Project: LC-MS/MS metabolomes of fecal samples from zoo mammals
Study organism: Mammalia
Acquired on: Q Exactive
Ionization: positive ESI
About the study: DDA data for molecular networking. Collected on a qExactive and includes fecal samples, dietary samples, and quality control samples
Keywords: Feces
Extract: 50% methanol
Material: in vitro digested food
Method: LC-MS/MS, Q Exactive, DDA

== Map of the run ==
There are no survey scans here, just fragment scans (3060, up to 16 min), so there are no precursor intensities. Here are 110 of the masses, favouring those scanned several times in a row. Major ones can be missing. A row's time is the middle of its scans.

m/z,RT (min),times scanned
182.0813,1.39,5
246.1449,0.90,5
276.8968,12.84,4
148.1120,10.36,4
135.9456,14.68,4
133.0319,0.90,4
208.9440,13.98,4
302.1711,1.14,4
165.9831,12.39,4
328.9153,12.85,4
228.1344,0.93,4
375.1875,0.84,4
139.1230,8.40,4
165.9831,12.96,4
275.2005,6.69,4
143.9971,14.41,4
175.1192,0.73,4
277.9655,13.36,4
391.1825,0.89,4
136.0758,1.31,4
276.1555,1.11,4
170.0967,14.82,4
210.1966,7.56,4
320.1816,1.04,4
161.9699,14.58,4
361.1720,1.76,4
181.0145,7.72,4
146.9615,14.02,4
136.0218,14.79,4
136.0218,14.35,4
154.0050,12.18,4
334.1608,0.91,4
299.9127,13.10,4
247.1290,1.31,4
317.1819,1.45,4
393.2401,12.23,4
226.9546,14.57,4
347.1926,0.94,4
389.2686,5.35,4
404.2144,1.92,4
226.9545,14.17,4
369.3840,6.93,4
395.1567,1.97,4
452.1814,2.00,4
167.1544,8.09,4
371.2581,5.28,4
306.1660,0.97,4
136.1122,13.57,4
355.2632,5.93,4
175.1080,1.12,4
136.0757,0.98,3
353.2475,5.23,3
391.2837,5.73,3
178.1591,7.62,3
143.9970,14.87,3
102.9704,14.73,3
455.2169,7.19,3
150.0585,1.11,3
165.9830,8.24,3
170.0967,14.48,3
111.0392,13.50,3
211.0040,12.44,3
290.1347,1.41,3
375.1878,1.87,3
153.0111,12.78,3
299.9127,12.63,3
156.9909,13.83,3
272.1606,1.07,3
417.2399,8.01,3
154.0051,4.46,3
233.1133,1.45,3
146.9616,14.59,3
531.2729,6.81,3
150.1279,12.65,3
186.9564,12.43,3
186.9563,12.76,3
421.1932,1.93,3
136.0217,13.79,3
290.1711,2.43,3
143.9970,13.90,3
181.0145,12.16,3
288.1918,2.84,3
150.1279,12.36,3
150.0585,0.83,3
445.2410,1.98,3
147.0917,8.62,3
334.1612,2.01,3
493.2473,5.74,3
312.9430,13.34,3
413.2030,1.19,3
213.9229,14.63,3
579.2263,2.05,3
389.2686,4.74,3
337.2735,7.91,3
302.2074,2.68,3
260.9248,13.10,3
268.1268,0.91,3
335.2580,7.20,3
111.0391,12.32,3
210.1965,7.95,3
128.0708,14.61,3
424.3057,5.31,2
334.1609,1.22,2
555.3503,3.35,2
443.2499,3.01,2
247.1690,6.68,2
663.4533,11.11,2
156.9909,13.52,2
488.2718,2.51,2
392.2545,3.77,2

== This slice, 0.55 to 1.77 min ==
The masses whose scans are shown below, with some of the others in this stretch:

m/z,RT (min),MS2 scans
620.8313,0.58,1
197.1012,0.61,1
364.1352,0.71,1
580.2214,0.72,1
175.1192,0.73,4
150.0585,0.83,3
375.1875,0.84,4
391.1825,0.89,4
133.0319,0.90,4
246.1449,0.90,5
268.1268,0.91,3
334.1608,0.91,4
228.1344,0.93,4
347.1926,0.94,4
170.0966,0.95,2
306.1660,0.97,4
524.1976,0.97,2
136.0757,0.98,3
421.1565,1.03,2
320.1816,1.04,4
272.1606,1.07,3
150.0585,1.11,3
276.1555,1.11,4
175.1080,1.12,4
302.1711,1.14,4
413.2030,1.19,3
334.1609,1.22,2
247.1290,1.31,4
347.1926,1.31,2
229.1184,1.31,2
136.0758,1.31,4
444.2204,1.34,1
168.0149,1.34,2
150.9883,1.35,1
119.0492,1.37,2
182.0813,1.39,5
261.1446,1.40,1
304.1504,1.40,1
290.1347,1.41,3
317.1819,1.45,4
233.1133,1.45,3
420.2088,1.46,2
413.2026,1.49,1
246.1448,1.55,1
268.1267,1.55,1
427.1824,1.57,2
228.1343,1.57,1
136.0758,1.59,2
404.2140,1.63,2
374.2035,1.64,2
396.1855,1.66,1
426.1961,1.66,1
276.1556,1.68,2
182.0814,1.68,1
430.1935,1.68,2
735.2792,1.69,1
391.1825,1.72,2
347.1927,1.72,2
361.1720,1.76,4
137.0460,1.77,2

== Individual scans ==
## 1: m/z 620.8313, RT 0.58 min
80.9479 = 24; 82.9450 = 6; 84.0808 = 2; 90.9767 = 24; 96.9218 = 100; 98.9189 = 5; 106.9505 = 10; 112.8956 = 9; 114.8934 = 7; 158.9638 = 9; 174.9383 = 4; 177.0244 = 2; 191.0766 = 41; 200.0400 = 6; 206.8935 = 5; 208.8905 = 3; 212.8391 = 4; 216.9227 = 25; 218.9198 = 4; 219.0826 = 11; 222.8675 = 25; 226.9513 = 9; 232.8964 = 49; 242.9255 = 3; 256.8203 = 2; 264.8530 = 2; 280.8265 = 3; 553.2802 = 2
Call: Reads as inorganic or metal-containing ion. (p = 0.65)

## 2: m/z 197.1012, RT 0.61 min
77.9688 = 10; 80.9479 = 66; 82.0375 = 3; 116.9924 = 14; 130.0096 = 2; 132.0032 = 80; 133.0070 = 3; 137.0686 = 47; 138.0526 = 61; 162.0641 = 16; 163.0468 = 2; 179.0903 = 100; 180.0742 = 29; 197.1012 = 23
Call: Likely Arginine, NC(N)=NCCCC(N)C(=O)O (C6H14N4O2, [M+Na]+). (p = 0.75). Likely class: Carboxylic acids and derivatives.
Chance of each structure for C6H14N4O2 [M+Na]+: Arginine, NC(N)=NCCCC(N)C(=O)O: 75% | not listed: 25%

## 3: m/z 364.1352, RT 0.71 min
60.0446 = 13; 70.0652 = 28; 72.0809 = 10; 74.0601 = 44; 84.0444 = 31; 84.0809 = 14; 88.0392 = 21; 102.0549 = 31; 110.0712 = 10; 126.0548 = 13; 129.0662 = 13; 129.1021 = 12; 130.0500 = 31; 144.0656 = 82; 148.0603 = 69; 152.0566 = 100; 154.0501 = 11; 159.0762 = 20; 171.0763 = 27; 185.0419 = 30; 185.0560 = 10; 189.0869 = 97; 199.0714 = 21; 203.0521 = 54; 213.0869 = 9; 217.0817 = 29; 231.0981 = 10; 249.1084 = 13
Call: The ion is C13H22N3O9+. (p = 1.00)

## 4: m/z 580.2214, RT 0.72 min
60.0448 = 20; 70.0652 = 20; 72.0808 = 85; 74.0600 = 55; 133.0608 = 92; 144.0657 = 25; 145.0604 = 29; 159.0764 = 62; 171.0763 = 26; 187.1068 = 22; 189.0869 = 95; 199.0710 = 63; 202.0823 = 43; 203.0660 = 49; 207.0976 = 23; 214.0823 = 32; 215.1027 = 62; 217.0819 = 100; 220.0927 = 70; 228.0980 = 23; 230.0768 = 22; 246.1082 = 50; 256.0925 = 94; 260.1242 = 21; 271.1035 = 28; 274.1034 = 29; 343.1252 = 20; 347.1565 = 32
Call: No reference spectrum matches. No formula scored well. By mass alone: 171.0763 C7H11N2O3+, 159.0764 C6H11N2O3+, 145.0604 C5H9N2O3+, 74.0600 C3H8NO+, 72.0808 C4H10N+.

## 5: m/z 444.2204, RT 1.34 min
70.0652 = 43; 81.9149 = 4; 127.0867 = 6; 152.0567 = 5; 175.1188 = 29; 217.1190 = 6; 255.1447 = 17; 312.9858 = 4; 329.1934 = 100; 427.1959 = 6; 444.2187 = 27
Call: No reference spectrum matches. Tentative formulas, best first: C17H30N7O7+ 0.33. By mass alone: 127.0867 C6H11N2O+, 70.0652 C4H8N+. Commonly read as 70.0652 (proline immonium), though other structures fit.

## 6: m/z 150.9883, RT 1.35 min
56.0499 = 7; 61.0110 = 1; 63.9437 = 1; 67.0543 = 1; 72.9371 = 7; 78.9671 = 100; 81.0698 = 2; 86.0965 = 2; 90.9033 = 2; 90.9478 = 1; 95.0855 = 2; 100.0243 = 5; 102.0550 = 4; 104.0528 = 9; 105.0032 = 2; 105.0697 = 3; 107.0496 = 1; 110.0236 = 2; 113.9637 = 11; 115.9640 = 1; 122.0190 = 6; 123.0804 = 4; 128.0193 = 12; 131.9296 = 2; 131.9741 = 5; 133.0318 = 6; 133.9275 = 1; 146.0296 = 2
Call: Ion formula probably C4H7O2S2+. (p = 0.57)

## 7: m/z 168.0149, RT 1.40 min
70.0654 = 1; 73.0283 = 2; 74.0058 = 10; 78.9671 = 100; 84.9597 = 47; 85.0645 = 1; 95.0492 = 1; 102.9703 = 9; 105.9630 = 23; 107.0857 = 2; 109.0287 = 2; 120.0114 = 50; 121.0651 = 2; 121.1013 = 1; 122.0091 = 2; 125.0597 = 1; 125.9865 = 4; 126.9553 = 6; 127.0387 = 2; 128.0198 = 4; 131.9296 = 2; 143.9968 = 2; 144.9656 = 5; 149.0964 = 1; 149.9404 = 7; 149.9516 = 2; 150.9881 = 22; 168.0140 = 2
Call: Fragment formulas: 150.9881 C4H7O2S2+, 120.0114 C3H6NO2S+, 78.9671 CH3S2+, 74.0058 C2H4NS+. Likely S-Methylthiocysteine, CSSCC(N)C(=O)O (C4H9NO2S2, [M+H]+). (p = 0.73). Likely class: Carboxylic acids and derivatives.
Chance of each structure for C4H9NO2S2 [M+H]+: S-Methylthiocysteine, CSSCC(N)C(=O)O: 73% | not listed: 27%

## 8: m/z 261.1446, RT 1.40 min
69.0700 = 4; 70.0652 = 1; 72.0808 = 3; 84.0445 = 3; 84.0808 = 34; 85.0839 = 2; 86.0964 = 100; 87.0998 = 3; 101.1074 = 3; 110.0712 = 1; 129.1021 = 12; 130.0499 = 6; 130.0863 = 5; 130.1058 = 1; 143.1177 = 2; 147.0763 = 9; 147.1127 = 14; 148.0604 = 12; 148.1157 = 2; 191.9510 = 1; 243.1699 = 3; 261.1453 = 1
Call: Marker ions: 86.0964 leucine/isoleucine immonium. Leu-Glu, C11H20N2O5, [M+H]+, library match (level 2). SMILES CC(C)CC(N)C(=O)NC(CCC(=O)O)C(=O)O Stereochemistry is not determined.

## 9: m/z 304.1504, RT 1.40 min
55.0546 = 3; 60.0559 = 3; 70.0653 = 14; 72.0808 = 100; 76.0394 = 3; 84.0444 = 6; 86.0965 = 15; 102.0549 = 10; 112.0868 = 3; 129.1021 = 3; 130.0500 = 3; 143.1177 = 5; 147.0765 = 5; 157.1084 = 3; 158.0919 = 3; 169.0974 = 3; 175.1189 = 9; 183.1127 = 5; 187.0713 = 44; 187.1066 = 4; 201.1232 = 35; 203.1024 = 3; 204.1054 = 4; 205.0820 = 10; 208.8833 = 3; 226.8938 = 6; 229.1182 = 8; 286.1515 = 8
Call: Peaks explained: 201.1232 C9H17N2O3+, 187.0713 C7H11N2O4+, 102.0549 C4H8NO2+, 86.0965 C5H12N+, 72.0808 C4H10N+, 70.0653 C4H8N+. C12H22N3O6+; most likely C12H21N3O6 as [M+H]+. No structure assigned. (p = 1.00).
Chance of each structure for C12H21N3O6 [M+H]+: Val-Glu-Gly, CC(C)C(N)C(=O)NC(CCC(=O)O)C(=O)NCC(=O)O: 13% | not listed: 87%

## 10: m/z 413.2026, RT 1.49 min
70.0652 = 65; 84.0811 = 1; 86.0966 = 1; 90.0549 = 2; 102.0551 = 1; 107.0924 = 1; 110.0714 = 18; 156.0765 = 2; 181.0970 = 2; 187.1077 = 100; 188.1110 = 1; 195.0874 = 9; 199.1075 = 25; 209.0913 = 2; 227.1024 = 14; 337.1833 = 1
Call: Fragment formulas: 199.1075 C9H15N2O3+, 187.1077 C8H15N2O3+, 70.0652 C4H8N+. C18H29N4O7+; most likely C18H28N4O7 as [M+H]+. No structure assigned. (p = 0.98). Likely class: Polypeptides.
Chance of each structure for C18H28N4O7 [M+H]+: CC(NC(=O)C1CCCN1C(=O)C(CCC(=O)O)NC(=O)C1CCCN1)C(=O)O (in silico): 20% | not listed: 80%

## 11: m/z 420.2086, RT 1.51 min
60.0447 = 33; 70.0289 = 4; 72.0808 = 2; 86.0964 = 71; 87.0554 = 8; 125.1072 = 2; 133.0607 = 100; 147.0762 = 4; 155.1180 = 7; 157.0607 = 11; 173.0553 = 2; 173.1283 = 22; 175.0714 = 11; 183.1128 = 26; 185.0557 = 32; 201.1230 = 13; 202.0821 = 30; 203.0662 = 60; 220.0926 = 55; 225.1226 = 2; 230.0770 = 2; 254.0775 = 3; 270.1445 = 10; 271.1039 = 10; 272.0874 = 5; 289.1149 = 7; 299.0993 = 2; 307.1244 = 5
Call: Peaks explained: 220.0926 C7H14N3O5+, 203.0662 C7H11N2O5+, 185.0557 C7H9N2O4+, 133.0607 C4H9N2O3+, 86.0964 C5H12N+, 60.0447 C2H6NO+. C16H30N5O8+; most likely C16H29N5O8 as [M+H]+. No structure assigned. (p = 1.00). Likely class: Polypeptides.
Chance of each structure for C16H29N5O8 [M+H]+: CC(C)CC(N)C(=O)NC(CO)C(=O)NC(CO)C(=O)NC(CC(N)=O)C(=O)O (in silico): 15% | CCC(C)C(N)C(=O)NC(CO)C(=O)NC(CO)C(=O)NC(CC(N)=O)C(=O)O (in silico): 3% | not listed: 82%

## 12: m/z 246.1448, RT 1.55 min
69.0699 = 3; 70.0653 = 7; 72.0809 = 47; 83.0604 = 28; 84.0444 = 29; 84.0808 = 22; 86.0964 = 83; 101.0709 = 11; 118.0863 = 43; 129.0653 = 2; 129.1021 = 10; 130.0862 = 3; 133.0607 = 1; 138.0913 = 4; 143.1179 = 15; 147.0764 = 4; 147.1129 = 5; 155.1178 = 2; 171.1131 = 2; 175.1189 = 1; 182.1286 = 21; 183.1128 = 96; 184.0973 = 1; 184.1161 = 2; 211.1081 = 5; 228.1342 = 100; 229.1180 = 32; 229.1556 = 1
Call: Assigned product ions: 228.1342 C10H18N3O3+, 183.1128 C9H15N2O2+. C10H20N3O4+; most likely C10H19N3O4 as [M+H]+. No structure assigned. (p = 0.94)

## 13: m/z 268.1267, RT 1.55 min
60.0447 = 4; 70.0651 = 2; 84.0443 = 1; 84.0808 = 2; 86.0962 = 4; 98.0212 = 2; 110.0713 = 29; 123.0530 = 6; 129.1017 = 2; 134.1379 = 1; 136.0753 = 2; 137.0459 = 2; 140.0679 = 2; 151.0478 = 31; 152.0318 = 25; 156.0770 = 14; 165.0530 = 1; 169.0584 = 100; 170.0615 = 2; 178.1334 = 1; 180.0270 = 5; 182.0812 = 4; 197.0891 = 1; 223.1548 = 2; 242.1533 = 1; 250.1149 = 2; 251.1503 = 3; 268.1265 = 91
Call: Elutes with scan 12, and the two masses fit one molecule, C10H19N3O4, as [M+H]+ there and [M+Na]+ here. That would make the ion C10H19N3NaO4+.
Chance of each structure for C10H19N3O4 [M+Na]+: H-Val-Gln-OH, CC(C)C(N)C(=O)NC(CCC(N)=O)C(=O)O: 15% | Glutaminyl-Valine, CC(C)C(NC(=O)C(N)CCC(N)=O)C(=O)O: 6% | not listed: 79%

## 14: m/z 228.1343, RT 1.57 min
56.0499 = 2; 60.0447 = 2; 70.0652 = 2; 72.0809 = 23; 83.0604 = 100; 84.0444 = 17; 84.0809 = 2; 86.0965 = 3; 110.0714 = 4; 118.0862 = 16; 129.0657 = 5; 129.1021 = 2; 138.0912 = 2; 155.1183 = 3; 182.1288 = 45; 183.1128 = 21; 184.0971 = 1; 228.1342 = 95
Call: Appears at about the same time as scan 12, and the two masses fit one molecule, C10H19N3O4, as [M+H]+ there and [M+H-H2O]+ here. So this ion is probably C10H18N3O3+.

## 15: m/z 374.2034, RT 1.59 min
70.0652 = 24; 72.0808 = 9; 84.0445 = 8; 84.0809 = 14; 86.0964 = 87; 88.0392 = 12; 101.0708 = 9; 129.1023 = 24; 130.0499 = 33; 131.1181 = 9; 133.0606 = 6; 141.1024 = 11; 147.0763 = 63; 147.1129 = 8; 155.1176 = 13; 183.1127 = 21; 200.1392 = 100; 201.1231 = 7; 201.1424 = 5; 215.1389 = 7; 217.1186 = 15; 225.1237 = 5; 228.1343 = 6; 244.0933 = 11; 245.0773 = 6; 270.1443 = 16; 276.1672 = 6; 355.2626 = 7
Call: Assigned product ions: 200.1392 C9H18N3O2+, 147.0763 C5H11N2O3+, 86.0964 C5H12N+. C15H28N5O6+; most likely C15H27N5O6 as [M+H]+. No structure assigned. (p = 0.97)

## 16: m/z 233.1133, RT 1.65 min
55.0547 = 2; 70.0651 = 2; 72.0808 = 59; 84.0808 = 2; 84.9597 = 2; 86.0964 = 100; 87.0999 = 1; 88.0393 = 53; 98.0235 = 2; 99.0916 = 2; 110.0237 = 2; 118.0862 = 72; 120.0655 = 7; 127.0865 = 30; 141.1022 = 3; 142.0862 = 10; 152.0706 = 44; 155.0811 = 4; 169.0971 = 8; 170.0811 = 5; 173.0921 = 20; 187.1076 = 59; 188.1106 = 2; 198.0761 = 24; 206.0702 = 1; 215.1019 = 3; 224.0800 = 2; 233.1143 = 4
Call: Peaks explained: 187.1076 C8H15N2O3+, 118.0862 C5H12NO2+, 86.0964 C5H12N+, 72.0808 C4H10N+. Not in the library, but it fragments like aspartylleucine (CC(C)CC(NC(=O)C(N)CC(=O)O)C(=O)O) offset by -14.0157 = -CH2. 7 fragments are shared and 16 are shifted. That gives C9H16N2O5 ([M+H]+). Likely change: one CH2 fewer (demethylated form or lower homolog). Treat the relationship as a lead only.

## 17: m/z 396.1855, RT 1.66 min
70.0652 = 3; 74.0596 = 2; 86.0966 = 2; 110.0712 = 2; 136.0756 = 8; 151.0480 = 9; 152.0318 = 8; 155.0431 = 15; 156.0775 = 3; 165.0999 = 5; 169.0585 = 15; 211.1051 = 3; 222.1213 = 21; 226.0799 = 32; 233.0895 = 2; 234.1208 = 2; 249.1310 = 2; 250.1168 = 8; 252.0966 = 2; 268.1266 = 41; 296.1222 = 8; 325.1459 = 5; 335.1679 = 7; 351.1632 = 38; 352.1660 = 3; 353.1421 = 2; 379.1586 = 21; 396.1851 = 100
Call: Elutes with scan 15, and the two masses fit one molecule, C15H27N5O6, as [M+H]+ there and [M+Na]+ here. The ion is then C15H27N5NaO6+.

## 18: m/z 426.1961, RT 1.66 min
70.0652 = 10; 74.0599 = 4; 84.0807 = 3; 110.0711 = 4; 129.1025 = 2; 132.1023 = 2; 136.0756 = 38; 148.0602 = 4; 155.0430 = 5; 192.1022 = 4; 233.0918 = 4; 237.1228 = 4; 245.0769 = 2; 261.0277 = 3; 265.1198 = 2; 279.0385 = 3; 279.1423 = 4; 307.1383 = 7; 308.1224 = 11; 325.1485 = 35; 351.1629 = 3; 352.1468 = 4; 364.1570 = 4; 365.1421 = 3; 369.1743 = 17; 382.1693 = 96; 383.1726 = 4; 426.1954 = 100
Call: Fragments: 382.1693 C14H25N5NaO6+, 369.1743 C14H26N4NaO6+, 325.1485 C12H22N4NaO5+, 308.1224 C12H19N3NaO5+, 136.0756 C8H10NO+, 70.0652 C4H8N+. C16H29N5NaO7+; most likely C16H29N5O7 as [M+Na]+. No structure assigned. (p = 0.99) Likely class: Polypeptides.

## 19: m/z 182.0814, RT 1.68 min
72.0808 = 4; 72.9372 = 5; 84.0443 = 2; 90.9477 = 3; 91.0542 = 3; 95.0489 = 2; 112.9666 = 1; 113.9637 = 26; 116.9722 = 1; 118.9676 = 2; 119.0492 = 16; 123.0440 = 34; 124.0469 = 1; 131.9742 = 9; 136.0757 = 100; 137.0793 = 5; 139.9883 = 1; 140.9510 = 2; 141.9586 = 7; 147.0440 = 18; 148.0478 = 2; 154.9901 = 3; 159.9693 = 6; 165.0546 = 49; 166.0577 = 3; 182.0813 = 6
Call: Peaks explained: 165.0546 C9H9O3+, 147.0440 C9H7O2+, 136.0757 C8H10NO+, 123.0440 C7H7O2+. Level 3: C9H11NO3 | [M+H]+ | Tyrosine or isomer | NC(Cc1ccc(O)cc1)C(=O)O. Compound class: Organic acids and derivatives > Carboxylic acids and derivatives.

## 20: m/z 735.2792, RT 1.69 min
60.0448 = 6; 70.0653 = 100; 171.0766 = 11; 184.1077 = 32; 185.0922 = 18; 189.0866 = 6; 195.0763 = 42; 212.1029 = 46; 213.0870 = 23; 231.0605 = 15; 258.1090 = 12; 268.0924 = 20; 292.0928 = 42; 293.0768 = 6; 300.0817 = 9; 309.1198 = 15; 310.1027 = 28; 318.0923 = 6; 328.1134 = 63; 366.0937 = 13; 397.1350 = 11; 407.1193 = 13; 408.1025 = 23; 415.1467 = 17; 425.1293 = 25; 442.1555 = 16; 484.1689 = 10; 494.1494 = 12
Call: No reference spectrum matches. No formula scored well. By mass alone: 171.0766 C7H11N2O3+, 70.0653 C4H8N+, 60.0448 C2H6NO+. Commonly read as 70.0653 (proline immonium), though other structures fit.

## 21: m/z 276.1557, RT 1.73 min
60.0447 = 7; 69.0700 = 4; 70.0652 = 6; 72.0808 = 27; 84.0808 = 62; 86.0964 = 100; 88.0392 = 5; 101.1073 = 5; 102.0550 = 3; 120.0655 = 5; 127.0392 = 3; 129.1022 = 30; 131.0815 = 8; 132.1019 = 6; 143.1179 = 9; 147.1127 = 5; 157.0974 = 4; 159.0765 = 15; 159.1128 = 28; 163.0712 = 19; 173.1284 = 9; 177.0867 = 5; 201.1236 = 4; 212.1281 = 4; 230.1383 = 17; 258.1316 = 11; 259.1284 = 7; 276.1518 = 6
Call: Peaks explained: 129.1022 C6H13N2O+, 86.0964 C5H12N+, 84.0808 C5H10N+. C11H22N3O5+; most likely C11H21N3O5 as [M+H]+. No structure assigned. (p = 1.00)

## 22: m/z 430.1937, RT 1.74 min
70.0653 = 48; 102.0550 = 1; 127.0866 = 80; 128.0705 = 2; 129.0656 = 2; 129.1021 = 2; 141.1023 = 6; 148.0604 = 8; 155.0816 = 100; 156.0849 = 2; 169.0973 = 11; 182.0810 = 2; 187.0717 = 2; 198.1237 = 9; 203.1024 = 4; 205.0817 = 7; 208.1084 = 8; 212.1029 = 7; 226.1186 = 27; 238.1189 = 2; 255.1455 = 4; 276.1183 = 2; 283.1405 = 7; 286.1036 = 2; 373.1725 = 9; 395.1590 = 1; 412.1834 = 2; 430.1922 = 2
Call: Fragment formulas: 226.1186 C10H16N3O3+, 155.0816 C7H11N2O2+, 127.0866 C6H11N2O+, 70.0653 C4H8N+. C17H28N5O8+; most likely C17H27N5O8 as [M+H]+. No structure assigned. (p = 0.99). Likely class: Polypeptides.
Chance of each structure for C17H27N5O8 [M+H]+: CC(NC(=O)C1CCCN1C(=O)CN)C(=O)NCC(=O)NC(CCC(=O)O)C(=O)O (in silico): 22% | not listed: 78%

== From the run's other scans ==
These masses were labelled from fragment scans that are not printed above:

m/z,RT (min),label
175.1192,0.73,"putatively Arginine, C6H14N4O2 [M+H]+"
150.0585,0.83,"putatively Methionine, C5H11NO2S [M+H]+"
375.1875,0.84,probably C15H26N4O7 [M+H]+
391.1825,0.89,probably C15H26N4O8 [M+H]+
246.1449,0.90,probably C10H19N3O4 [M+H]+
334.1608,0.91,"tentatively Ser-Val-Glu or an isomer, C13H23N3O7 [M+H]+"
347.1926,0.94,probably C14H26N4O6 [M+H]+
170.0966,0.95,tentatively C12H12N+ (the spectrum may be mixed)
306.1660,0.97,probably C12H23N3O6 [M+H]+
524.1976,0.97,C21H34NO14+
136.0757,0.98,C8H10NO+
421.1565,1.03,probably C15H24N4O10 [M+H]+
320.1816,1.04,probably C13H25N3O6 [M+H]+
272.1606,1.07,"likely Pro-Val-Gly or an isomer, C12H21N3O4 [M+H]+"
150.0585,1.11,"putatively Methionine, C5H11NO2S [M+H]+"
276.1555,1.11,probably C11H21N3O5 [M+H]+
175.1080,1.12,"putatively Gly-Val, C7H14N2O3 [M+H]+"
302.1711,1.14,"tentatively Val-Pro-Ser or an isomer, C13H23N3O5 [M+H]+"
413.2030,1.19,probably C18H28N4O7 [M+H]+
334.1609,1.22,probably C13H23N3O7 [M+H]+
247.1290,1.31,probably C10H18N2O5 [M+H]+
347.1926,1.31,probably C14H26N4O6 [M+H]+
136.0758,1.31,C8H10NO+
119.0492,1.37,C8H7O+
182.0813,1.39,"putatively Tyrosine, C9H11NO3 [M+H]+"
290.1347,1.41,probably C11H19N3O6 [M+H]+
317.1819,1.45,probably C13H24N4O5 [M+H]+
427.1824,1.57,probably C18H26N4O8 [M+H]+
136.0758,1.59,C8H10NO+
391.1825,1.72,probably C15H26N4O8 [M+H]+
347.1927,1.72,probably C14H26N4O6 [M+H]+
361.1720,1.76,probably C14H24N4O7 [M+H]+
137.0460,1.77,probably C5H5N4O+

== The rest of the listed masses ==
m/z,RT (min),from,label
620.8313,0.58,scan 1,probably an inorganic or metal-containing ion
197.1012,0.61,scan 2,"likely Arginine, C6H14N4O2 [M+Na]+"
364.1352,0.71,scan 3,C13H22N3O9+
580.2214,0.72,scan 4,unknown
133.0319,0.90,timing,probably [M+H-NH3]+ of the molecule that gives 150.0585 (putatively Methionine)
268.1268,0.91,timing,probably [M+Na]+ of the molecule that gives 246.1449 (C10H19N3O4)
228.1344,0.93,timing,probably [M+H-H2O]+ of the molecule that gives 246.1449 (C10H19N3O4)
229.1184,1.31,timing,probably [M+H-H2O]+ of the molecule that gives 247.1290 (C10H18N2O5)
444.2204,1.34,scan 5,unknown
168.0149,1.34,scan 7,"likely S-Methylthiocysteine, C4H9NO2S2 [M+H]+"
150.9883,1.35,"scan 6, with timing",probably [M+H-NH3]+ of the molecule that gives 168.0149 (likely S-Methylthiocysteine)
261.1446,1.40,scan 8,"putatively Leu-Glu or an isomer, C11H20N2O5 [M+H]+"
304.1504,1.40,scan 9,probably C12H21N3O6 [M+H]+
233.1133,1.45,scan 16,probably C9H16N2O5 [M+H]+
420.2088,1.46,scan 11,probably C16H29N5O8 [M+H]+
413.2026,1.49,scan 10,probably C18H28N4O7 [M+H]+
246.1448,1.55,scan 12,probably C10H19N3O4 [M+H]+
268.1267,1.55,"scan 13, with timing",probably [M+Na]+ of the molecule that gives 246.1448 (C10H19N3O4)
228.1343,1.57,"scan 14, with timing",probably [M+H-H2O]+ of the molecule that gives 246.1448 (C10H19N3O4)
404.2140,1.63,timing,probably [M+H]+ of the molecule that gives 426.1961 (C16H29N5O7)
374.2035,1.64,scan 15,probably C15H27N5O6 [M+H]+
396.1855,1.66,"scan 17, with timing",probably [M+Na]+ of the molecule that gives 374.2035 (C15H27N5O6)
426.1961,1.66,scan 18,probably C16H29N5O7 [M+Na]+
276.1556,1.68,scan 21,probably C11H21N3O5 [M+H]+
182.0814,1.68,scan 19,"tentatively Tyrosine or an isomer, C9H11NO3 [M+H]+"
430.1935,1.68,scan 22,probably C17H27N5O8 [M+H]+
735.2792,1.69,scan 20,unknown

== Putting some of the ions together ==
- At 0.83 min, 2 masses probably come from one molecule, putatively Methionine (C5H11NO2S): 150.0585 [M+H]+ and 133.0319 [M+H-NH3]+.
- At 0.90 min, 3 masses probably come from one molecule, C10H19N3O4: 246.1449 [M+H]+, 268.1268 [M+Na]+ and 228.1344 [M+H-H2O]+.
- At 1.31 min, 2 masses probably come from one molecule, C10H18N2O5: 247.1290 [M+H]+ and 229.1184 [M+H-H2O]+.
- At 1.34 min, 2 masses probably come from one molecule, likely S-Methylthiocysteine (C4H9NO2S2): 168.0149 [M+H]+ and 150.9883 [M+H-NH3]+.
- At 1.55 min, 3 masses probably come from one molecule, C10H19N3O4: 246.1448 [M+H]+, 268.1267 [M+Na]+ and 228.1343 [M+H-H2O]+.
- At 1.64 min, 2 masses probably come from one molecule, C15H27N5O6: 374.2035 [M+H]+ and 396.1855 [M+Na]+.
- At 1.66 min, 2 masses probably come from one molecule, C16H29N5O7: 426.1961 [M+Na]+ and 404.2140 [M+H]+.